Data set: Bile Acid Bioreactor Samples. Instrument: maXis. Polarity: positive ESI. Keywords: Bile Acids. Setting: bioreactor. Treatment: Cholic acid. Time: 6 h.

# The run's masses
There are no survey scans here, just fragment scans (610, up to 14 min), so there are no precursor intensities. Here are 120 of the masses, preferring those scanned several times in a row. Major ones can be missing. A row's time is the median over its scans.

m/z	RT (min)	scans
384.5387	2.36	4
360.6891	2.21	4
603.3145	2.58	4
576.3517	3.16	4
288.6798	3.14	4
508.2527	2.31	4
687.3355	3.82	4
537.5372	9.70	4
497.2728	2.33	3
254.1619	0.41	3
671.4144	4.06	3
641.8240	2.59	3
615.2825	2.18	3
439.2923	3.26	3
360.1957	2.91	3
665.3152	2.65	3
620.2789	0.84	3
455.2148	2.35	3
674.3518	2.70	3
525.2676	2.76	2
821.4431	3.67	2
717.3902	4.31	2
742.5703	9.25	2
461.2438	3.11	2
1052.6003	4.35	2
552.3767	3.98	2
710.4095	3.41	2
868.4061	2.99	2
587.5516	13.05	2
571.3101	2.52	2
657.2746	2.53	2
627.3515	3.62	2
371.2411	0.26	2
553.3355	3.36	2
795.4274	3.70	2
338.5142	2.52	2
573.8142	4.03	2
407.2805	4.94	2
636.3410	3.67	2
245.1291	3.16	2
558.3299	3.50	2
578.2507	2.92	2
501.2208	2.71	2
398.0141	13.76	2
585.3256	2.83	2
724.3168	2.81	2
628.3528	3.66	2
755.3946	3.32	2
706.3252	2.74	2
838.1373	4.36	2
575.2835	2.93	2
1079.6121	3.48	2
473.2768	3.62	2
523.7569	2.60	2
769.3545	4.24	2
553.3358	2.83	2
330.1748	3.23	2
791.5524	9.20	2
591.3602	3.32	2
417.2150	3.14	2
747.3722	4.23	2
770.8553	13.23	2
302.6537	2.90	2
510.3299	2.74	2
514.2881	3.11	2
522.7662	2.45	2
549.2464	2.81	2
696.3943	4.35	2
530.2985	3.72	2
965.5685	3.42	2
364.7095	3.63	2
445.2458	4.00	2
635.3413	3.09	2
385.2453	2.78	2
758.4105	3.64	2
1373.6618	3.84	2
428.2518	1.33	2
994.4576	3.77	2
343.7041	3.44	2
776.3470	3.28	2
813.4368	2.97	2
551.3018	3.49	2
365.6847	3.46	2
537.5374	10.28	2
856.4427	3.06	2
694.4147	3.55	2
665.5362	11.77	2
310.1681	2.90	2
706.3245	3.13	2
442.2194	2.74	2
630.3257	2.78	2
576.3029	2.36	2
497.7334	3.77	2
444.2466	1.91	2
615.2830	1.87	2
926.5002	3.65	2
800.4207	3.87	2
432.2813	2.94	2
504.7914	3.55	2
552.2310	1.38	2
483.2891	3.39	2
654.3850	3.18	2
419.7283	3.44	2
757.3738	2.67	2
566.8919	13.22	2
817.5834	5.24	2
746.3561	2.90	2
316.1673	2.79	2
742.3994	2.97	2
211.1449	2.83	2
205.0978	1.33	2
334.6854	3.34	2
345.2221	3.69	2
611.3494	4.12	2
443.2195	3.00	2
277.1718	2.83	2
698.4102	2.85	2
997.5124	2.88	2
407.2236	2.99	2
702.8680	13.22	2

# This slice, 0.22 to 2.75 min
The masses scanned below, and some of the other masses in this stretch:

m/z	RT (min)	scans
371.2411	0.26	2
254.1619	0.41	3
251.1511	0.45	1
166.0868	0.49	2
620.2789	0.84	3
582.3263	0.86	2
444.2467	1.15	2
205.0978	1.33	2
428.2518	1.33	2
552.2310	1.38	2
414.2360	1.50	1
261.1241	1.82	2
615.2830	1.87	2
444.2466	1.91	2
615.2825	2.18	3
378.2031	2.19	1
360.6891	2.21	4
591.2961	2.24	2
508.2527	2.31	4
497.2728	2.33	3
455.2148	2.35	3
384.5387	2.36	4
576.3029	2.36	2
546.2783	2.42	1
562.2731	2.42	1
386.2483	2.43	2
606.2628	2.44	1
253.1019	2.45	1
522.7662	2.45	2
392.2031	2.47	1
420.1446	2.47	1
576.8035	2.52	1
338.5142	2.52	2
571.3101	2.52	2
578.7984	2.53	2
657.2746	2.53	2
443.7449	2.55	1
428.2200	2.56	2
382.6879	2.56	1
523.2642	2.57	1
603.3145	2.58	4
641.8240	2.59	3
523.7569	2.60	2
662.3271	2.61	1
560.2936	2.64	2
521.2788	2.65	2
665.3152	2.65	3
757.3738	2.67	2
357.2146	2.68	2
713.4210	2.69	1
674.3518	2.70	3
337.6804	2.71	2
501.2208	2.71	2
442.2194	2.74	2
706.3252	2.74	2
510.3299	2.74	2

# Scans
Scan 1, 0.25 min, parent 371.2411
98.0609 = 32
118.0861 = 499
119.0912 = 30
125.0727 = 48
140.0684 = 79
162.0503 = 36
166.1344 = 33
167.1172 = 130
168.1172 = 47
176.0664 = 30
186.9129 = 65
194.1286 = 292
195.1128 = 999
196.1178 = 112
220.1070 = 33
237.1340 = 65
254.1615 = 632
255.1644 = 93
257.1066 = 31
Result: Low-mass fragments fit 118.0861 C5H12NO2+.

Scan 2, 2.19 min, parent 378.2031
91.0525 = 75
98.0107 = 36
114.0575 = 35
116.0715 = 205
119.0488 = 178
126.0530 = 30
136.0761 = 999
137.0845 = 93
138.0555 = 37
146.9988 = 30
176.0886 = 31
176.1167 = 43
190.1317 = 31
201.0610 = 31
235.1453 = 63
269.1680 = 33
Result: Best ion formula, uncertain: C19H28N3O5+. This spectrum alone may not be enough to confirm it.
Ranked candidates for C19H27N3O5 [M+H]+: Tyr-Val-Pro, CC(C)C(NC(=O)C(N)Cc1ccc(O)cc1)C(=O)N1CCCC1C(=O)O, p=36%; Val-Tyr-Pro, CC(C)C(N)C(=O)NC(Cc1ccc(O)cc1)C(=O)N1CCCC1C(=O)O, p=3%; other, p=61%
Peak assignments: 136.0761: C8H10NO+; 119.0488: C8H7O+; 116.0715: C5H10NO2+

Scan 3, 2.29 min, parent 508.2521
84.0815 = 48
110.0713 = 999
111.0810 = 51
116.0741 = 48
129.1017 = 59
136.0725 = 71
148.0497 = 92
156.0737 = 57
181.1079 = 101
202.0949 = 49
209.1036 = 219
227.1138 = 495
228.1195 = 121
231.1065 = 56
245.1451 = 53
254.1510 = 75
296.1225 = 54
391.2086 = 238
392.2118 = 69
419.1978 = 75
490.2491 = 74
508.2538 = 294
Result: Ion C22H34N7O7+, likely [M+H]+ of C22H33N7O7; structure open.
Peak assignments: 508.2538: precursor; 391.2086: C18H27N6O4+; 227.1138: C9H15N4O3+; 209.1036: C9H13N4O2+; 148.0497: C7H6N3O+; 129.1017: C6H13N2O+; 111.0810: C7H11O+; 110.0713: C5H8N3+; 84.0815: C5H10N+

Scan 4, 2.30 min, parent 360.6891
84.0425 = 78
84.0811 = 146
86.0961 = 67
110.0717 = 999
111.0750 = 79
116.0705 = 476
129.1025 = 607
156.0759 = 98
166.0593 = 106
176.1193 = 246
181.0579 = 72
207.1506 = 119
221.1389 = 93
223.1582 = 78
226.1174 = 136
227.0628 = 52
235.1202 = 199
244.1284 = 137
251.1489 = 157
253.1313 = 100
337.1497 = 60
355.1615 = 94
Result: Low-mass fragments fit 129.1025 C6H13N2O+, 116.0705 C5H10NO2+, 110.0717 C5H8N3+, 86.0961 C5H12N+, 84.0811 C5H10N+. Possible markers: 110.0717 (histidine immonium).

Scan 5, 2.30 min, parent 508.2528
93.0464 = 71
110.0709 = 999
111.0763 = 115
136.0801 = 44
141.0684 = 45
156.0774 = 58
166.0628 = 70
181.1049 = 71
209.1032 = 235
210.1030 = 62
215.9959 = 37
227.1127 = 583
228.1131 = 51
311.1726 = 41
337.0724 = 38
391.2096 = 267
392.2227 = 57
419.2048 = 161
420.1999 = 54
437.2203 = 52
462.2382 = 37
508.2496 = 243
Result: Ion C22H34N7O7+, likely [M+H]+ of C22H33N7O7; structure open.
Ranked candidates for C22H33N7O7 [M+H]+: CC(C)CC(NC(=O)CNC(=O)C1CCC(=O)N1)C(=O)NC(Cc1cnc[nH]1)C(=O)NC(C)C(=O)O (in silico), p=7%; CCC(C)C(NC(=O)CNC(=O)C1CCC(=O)N1)C(=O)NC(Cc1cnc[nH]1)C(=O)NC(C)C(=O)O (in silico), p=5%; other, p=88%
Peak assignments: 508.2496: precursor; 227.1127: C8H19O7+; 210.1030: C13H12N3+; 209.1032: C9H13N4O2+; 156.0774: C6H10N3O2+; 110.0709: C5H8N3+

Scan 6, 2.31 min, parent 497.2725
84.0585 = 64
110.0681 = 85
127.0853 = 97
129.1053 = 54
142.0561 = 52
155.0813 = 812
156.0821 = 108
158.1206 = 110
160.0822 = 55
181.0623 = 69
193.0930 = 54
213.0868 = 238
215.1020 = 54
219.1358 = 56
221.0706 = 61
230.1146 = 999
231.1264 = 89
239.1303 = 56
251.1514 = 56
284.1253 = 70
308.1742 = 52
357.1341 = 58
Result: [M+H]+ of C22H36N6O7; a weak lead is CCC(C)C(NC(=O)C1CCCN1C(=O)CN)C(=O)N1CCCC1C(=O)NC(CC(N)=O)C(=O)O or something close to it. This scan alone may not settle the call.
Peak assignments: 221.0706: C14H9N2O+; 219.1358: C10H15N6+; 215.1020: C9H15N2O4+; 213.0868: C9H13N2O4+; 193.0930: C5H13N4O4+; 155.0813: C7H11N2O2+

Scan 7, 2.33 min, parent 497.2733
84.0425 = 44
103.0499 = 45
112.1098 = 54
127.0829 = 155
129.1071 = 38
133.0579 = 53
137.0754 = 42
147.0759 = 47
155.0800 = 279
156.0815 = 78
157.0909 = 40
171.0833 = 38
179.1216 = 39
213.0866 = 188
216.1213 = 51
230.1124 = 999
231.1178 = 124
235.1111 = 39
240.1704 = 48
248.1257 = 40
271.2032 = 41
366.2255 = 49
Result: [M+H]+ of C22H36N6O7; a weak lead is CCC(C)C(NC(=O)C1CCCN1C(=O)CN)C(=O)N1CCCC1C(=O)NC(CC(N)=O)C(=O)O or something close to it.
Peak assignments: 240.1704: C12H22N3O2+; 213.0866: C9H13N2O4+; 155.0800: C5H9N5O+•; 147.0759: C5H11N2O3+; 103.0499: C3H7N2O2+

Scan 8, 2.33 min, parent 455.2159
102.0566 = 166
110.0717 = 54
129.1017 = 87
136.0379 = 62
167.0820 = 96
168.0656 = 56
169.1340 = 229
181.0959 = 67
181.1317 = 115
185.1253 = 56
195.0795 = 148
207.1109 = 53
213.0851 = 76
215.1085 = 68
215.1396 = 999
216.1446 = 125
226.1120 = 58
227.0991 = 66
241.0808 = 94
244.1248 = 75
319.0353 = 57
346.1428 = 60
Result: Ion C20H31N4O8+, likely [M+H]+ of C20H30N4O8; structure open. This scan alone may not settle the call.
Ranked candidates for C20H30N4O8 [M+H]+: CC(C)C(NC(=O)C1CCCN1C(=O)C(CCC(=O)O)NC(=O)C1CCC(=O)N1)C(=O)O (in silico), p=13%; other, p=87%
Peak assignments: 241.0808: C10H13N2O5+; 227.0991: C5H15N4O6+; 215.1396: C10H19N2O3+; 195.0795: C14H11O+; 169.1340: C9H17N2O+; 168.0656: C8H10NO3+; 167.0820: C8H11N2O2+; 129.1017: C6H13N2O+; 110.0717: C5H8N3+

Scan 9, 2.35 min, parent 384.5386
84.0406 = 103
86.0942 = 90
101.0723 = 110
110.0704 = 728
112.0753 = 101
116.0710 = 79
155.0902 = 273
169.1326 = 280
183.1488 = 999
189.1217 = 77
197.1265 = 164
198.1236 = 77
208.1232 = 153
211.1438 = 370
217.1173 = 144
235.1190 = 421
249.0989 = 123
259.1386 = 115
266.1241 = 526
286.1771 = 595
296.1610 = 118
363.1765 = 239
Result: Low-mass fragments fit 116.0710 C5H10NO2+, 112.0753 C6H10NO+.

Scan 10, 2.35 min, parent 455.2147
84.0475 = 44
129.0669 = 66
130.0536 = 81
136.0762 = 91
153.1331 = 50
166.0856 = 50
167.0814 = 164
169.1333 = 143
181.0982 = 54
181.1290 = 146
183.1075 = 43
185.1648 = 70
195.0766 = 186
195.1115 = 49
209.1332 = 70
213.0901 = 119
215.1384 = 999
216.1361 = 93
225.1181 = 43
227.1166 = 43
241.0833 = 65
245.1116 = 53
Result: Ion C20H31N4O8+, likely [M+H]+ of C20H30N4O8; structure open. This scan alone may not settle the call.
Ranked candidates for C20H30N4O8 [M+H]+: CC(C)C(NC(=O)C1CCCN1C(=O)C(CCC(=O)O)NC(=O)C1CCC(=O)N1)C(=O)O (in silico), p=13%; other, p=87%
Peak assignments: 215.1384: C10H19N2O3+; 213.0901: C14H13O2+; 209.1332: C16H17+; 195.0766: C9H11N2O3+; 185.1648: C10H21N2O+; 181.1290: C5H17N4O3+; 169.1333: C9H17N2O+; 167.0814: C8H11N2O2+; 166.0856: C9H12NO2+; 136.0762: C8H10NO+

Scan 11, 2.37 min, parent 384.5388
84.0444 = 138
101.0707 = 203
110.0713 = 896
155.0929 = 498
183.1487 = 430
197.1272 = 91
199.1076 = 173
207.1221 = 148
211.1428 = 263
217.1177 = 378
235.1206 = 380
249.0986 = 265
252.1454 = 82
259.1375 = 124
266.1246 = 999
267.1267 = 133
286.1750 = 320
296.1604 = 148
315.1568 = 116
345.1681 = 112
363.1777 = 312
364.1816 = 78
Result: Low-mass fragments fit 155.0929 C6H11N4O+, 110.0713 C5H8N3+, 101.0707 C4H9N2O+, 84.0444 C4H6NO+. Possible markers: 110.0713 (histidine immonium).

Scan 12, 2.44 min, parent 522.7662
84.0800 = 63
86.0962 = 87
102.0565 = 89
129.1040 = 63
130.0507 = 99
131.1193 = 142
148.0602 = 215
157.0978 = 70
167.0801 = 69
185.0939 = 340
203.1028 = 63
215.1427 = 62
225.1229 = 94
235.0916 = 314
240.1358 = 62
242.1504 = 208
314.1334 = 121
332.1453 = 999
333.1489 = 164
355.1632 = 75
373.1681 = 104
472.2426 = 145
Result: Low-mass fragments fit 148.0602 C5H10NO4+, 86.0962 C5H12N+.

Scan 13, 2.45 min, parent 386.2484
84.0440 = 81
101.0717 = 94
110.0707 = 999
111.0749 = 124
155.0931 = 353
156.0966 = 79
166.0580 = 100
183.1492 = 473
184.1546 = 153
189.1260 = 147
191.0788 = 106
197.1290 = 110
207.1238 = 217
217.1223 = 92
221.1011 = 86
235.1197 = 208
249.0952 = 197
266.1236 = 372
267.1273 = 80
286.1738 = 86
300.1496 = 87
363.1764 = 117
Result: Low-mass fragments fit 155.0931 C6H11N4O+, 110.0707 C5H8N3+, 84.0440 C4H6NO+. Possible markers: 110.0707 (histidine immonium).

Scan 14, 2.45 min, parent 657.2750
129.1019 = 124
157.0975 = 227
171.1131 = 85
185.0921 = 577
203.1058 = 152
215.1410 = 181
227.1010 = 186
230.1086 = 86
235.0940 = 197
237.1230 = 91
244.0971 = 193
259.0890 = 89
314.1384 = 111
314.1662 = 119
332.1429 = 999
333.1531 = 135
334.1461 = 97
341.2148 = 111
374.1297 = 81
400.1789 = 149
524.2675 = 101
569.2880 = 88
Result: Ion C27H41N6O13+, likely [M+H]+ of C27H40N6O13; structure open. This scan alone may not settle the call.
Ranked candidates for C27H40N6O13 [M+H]+: CC(C)C(NC(=O)C(CC(=O)O)NC(=O)C1CCC(=O)N1)C(=O)N1CCCC1C(=O)NC(CO)C(=O)NC(CCC(=O)O)C(=O)O (in silico), p=18%; other, p=82%
Peak assignments: 341.2148: C11H29N6O6+; 314.1662: C9H24N5O7+; 314.1384: C18H20NO4+; 259.0890: C5H15N4O8+; 244.0971: C14H14NO3+; 237.1230: C12H17N2O3+; 235.0940: C9H11N6O2+; 227.1010: C8H13N5O3+•; 215.1410: C13H17N3+•; 203.1058: C13H15O2+; 185.0921: C8H13N2O3+; 171.1131: C8H15N2O2+; 157.0975: C7H13N2O2+; 129.1019: C6H13N2O+

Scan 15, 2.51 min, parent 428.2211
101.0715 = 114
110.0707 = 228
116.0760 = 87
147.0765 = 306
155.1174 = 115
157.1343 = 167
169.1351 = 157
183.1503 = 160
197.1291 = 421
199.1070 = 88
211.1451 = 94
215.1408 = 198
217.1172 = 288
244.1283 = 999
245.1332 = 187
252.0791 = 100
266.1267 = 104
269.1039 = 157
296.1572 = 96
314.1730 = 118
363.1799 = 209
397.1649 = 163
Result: Low-mass fragments fit 155.1174 C8H15N2O+, 147.0765 C5H11N2O3+, 110.0707 C5H8N3+. Possible markers: 110.0707 (histidine immonium).

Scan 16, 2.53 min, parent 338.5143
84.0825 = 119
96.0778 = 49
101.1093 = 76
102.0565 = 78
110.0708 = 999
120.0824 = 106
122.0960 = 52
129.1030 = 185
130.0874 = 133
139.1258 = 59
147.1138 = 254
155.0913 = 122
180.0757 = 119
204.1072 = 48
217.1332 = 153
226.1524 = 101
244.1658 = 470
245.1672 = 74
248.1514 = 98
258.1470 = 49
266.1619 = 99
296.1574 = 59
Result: Low-mass fragments fit 122.0960 C8H12N+, 110.0708 C5H8N3+. Possible markers: 110.0708 (histidine immonium).

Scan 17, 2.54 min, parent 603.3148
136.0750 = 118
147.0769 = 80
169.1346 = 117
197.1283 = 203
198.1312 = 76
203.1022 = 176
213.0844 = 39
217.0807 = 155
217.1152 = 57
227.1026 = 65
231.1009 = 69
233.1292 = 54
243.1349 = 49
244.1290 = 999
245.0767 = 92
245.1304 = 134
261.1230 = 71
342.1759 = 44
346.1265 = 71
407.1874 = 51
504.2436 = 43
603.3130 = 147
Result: [M+H]+ of C29H42N6O8; probably CC(C)C(N)C(=O)N1CCCC1C(=O)NC(Cc1ccc(O)cc1)C(=O)N1CCCC1C(=O)NC(CCC(N)=O)C(=O)O or a near isomer.
Peak assignments: 603.3130: precursor; 504.2436: C24H34N5O7+ (C5H9NO lost); 407.1874: C14H27N6O8+; 342.1759: C14H24N5O5+; 261.1230: C14H17N2O3+; 245.0767: C9H13N2O6+; 244.1290: C10H18N3O4+; 243.1349: C12H15N6+; 233.1292: C13H17N2O2+; 231.1009: C14H15O3+; 227.1026: C10H15N2O4+; 217.0807: C6H11N5O4+•; 203.1022: C8H15N2O4+; 197.1283: C10H17N2O2+; 147.0769: C5H11N2O3+; 136.0750: C8H10NO+

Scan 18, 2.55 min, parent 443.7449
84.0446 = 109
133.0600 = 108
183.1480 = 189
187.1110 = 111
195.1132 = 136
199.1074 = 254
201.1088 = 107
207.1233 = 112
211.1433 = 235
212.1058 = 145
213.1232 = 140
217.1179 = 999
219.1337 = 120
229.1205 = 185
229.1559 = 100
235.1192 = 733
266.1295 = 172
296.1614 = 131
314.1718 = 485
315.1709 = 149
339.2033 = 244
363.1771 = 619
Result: Low-mass fragments fit 84.0446 C4H6NO+.

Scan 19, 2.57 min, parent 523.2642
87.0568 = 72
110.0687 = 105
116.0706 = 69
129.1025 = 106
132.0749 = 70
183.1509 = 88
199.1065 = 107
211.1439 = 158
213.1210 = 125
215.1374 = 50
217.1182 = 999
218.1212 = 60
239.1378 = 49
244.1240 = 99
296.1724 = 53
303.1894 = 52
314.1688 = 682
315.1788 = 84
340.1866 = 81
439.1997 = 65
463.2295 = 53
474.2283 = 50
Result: Low-mass fragments fit 129.1025 C6H13N2O+, 116.0706 C5H10NO2+.

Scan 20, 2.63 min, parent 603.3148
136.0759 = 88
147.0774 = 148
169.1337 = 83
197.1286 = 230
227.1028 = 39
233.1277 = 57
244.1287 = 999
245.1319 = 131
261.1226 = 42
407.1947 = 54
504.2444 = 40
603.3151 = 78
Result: [M+H]+ of C29H42N6O8; probably CC(C)C(N)C(=O)N1CCCC1C(=O)NC(Cc1ccc(O)cc1)C(=O)N1CCCC1C(=O)NC(CCC(N)=O)C(=O)O or a near isomer. Class: Polypeptides.
Peak assignments: 603.3151: precursor; 504.2444: C24H34N5O7+ (C5H9NO lost); 261.1226: C14H17N2O3+; 244.1287: C10H18N3O4+; 233.1277: C13H17N2O2+; 197.1286: C10H17N2O2+; 169.1337: C9H17N2O+; 136.0759: C8H10NO+

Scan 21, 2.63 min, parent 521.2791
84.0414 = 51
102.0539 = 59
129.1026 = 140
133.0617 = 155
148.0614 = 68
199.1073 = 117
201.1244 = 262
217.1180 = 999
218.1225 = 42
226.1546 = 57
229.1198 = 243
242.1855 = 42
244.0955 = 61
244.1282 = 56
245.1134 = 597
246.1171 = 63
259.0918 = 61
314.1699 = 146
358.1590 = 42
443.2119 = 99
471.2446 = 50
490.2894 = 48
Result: Low-mass fragments fit 148.0614 C6H6N5+, 129.1026 C6H13N2O+.

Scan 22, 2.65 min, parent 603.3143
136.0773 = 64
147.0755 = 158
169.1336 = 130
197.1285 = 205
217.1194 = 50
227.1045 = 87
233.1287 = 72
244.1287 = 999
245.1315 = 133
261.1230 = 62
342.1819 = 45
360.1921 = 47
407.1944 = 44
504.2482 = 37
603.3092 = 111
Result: [M+H]+ of C29H42N6O8; probably CC(C)C(N)C(=O)N1CCCC1C(=O)NC(Cc1ccc(O)cc1)C(=O)N1CCCC1C(=O)NC(CCC(N)=O)C(=O)O or a near isomer.
Peak assignments: 603.3092: precursor; 360.1921: C19H26N3O4+; 342.1819: C19H24N3O3+; 261.1230: C14H17N2O3+; 244.1287: C10H18N3O4+; 233.1287: C13H17N2O2+; 227.1045: C11H11N6+; 217.1194: C10H13N6+; 197.1285: C10H17N2O2+; 169.1336: C9H17N2O+; 147.0755: C5H11N2O3+

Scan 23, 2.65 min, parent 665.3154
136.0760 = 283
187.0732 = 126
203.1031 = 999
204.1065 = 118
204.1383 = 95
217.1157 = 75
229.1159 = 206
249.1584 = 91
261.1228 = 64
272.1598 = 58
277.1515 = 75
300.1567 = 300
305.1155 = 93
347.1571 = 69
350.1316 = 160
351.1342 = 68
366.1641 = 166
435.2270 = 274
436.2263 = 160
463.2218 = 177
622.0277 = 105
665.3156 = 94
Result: Ion C30H45N6O11+, likely [M+H]+ of C30H44N6O11; structure open.
Peak assignments: 665.3156: precursor; 463.2218: C27H31N2O5+; 435.2270: C26H31N2O4+; 300.1567: C15H24O6+•; 272.1598: C12H22N3O4+; 261.1228: C14H17N2O3+; 229.1159: C8H15N5O3+•; 204.1383: C13H18NO+; 187.0732: C8H7N6+; 136.0760: C8H10NO+

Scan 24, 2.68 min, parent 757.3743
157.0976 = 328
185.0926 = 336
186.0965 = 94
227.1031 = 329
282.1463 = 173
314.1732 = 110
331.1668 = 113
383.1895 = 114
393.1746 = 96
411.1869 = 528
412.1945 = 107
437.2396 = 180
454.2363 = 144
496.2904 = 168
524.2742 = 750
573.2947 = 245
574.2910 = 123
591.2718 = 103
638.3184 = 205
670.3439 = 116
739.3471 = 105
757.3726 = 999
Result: Ion C32H53N8O13+, likely [M+H]+ of C32H52N8O13; structure open.
Peak assignments: 757.3726: precursor; 638.3184: C31H42N8O7+•; 591.2718: C22H39N8O11+; 524.2742: C29H38N3O6+; 437.2396: C21H33N4O6+; 412.1945: C16H26N7O6+; 393.1746: C17H29O10+; 331.1668: C19H19N6+; 282.1463: C14H16N7+; 185.0926: C8H13N2O3+; 157.0976: C7H13N2O2+

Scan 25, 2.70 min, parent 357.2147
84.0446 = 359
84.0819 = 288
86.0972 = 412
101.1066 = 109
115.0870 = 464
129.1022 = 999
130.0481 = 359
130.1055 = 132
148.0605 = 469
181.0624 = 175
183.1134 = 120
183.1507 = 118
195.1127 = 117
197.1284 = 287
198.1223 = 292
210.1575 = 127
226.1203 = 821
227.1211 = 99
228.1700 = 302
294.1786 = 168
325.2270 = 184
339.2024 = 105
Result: Ion C16H29N4O5+, likely [M+H]+ of C16H28N4O5; structure open.
Peak assignments: 339.2024: C16H27N4O4+ (H2O lost); 228.1700: C11H22N3O2+; 197.1284: C10H17N2O2+; 195.1127: C10H15N2O2+; 183.1134: C9H15N2O2+; 181.0624: C11H7N3+•; 148.0605: C5H10NO4+; 129.1022: C6H13N2O+; 115.0870: C5H11N2O+; 101.1066: C5H13N2+; 86.0972: C5H12N+; 84.0446: C4H6NO+

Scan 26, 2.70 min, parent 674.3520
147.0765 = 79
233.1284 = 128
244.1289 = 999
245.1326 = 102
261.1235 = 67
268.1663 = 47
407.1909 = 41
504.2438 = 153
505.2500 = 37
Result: [M+H]+ of C32H47N7O9; a weak lead is CC(N)C(=O)NC(C(=O)N1CCCC1C(=O)NC(Cc1ccc(O)cc1)C(=O)N1CCCC1C(=O)NC(CCC(N)=O)C(=O)O)C(C)C or something close to it.
Peak assignments: 504.2438: C24H34N5O7+; 261.1235: C14H17N2O3+; 244.1289: C10H18N3O4+; 233.1284: C13H17N2O2+; 147.0765: C5H11N2O3+

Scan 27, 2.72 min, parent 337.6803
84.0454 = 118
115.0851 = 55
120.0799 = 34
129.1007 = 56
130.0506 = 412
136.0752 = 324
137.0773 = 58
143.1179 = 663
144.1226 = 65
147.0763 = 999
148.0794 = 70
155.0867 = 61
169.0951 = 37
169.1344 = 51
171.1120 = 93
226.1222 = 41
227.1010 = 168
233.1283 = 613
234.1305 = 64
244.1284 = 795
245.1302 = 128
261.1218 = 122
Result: Low-mass fragments fit 136.0752 C8H10NO+. Possible markers: 136.0752 (tyrosine immonium).

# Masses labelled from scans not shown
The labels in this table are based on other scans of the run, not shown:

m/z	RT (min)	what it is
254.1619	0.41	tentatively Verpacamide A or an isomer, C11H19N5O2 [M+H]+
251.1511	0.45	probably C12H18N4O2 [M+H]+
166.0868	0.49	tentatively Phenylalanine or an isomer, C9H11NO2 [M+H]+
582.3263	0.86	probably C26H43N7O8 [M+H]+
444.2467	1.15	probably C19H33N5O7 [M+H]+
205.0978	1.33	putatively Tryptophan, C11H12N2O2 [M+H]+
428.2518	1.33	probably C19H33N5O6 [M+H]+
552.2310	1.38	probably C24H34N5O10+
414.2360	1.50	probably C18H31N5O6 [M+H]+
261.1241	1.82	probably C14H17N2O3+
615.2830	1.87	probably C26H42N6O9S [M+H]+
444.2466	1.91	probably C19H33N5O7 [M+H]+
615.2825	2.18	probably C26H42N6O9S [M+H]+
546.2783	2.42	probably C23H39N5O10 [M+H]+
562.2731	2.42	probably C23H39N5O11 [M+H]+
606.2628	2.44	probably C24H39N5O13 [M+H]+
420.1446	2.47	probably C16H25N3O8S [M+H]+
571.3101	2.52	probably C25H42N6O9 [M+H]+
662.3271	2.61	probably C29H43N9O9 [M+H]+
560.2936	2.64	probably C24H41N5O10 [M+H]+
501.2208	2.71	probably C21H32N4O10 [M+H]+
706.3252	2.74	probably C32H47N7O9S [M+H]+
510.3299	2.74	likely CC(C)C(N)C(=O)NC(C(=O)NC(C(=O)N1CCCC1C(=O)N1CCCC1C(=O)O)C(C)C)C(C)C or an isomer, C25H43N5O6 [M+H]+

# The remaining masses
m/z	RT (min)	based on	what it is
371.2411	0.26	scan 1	unknown
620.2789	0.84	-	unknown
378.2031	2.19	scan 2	tentatively C19H28N3O5+
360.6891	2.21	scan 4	unknown
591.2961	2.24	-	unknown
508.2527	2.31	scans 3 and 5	probably C22H33N7O7 [M+H]+
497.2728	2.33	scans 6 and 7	tentatively CCC(C)C(NC(=O)C1CCCN1C(=O)CN)C(=O)N1CCCC1C(=O)NC(CC(N)=O)C(=O)O or an isomer, C22H36N6O7 [M+H]+
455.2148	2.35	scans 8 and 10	probably C20H30N4O8 [M+H]+
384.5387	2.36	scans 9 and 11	unknown
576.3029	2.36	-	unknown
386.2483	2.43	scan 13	unknown
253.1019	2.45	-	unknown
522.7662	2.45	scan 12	unknown
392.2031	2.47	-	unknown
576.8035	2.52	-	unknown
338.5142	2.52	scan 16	unknown
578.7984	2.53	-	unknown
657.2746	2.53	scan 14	probably C27H40N6O13 [M+H]+
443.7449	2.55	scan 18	unknown
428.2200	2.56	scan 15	unknown
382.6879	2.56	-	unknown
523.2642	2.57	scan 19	unknown
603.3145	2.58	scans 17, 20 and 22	likely CC(C)C(N)C(=O)N1CCCC1C(=O)NC(Cc1ccc(O)cc1)C(=O)N1CCCC1C(=O)NC(CCC(N)=O)C(=O)O or an isomer, C29H42N6O8 [M+H]+
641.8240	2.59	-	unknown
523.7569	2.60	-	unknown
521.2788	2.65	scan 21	unknown
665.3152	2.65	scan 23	probably C30H44N6O11 [M+H]+
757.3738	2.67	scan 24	probably C32H52N8O13 [M+H]+
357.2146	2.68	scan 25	probably C16H28N4O5 [M+H]+
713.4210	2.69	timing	probably [2M+H]+ of the molecule that gives 357.2146 (C16H28N4O5)
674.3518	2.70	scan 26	tentatively CC(N)C(=O)NC(C(=O)N1CCCC1C(=O)NC(Cc1ccc(O)cc1)C(=O)N1CCCC1C(=O)NC(CCC(N)=O)C(=O)O)C(C)C or an isomer, C32H47N7O9 [M+H]+
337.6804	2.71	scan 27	unknown
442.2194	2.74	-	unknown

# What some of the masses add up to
- At 2.68 min, 2 masses probably come from one molecule, C16H28N4O5: 357.2146 [M+H]+ and 713.4210 [2M+H]+.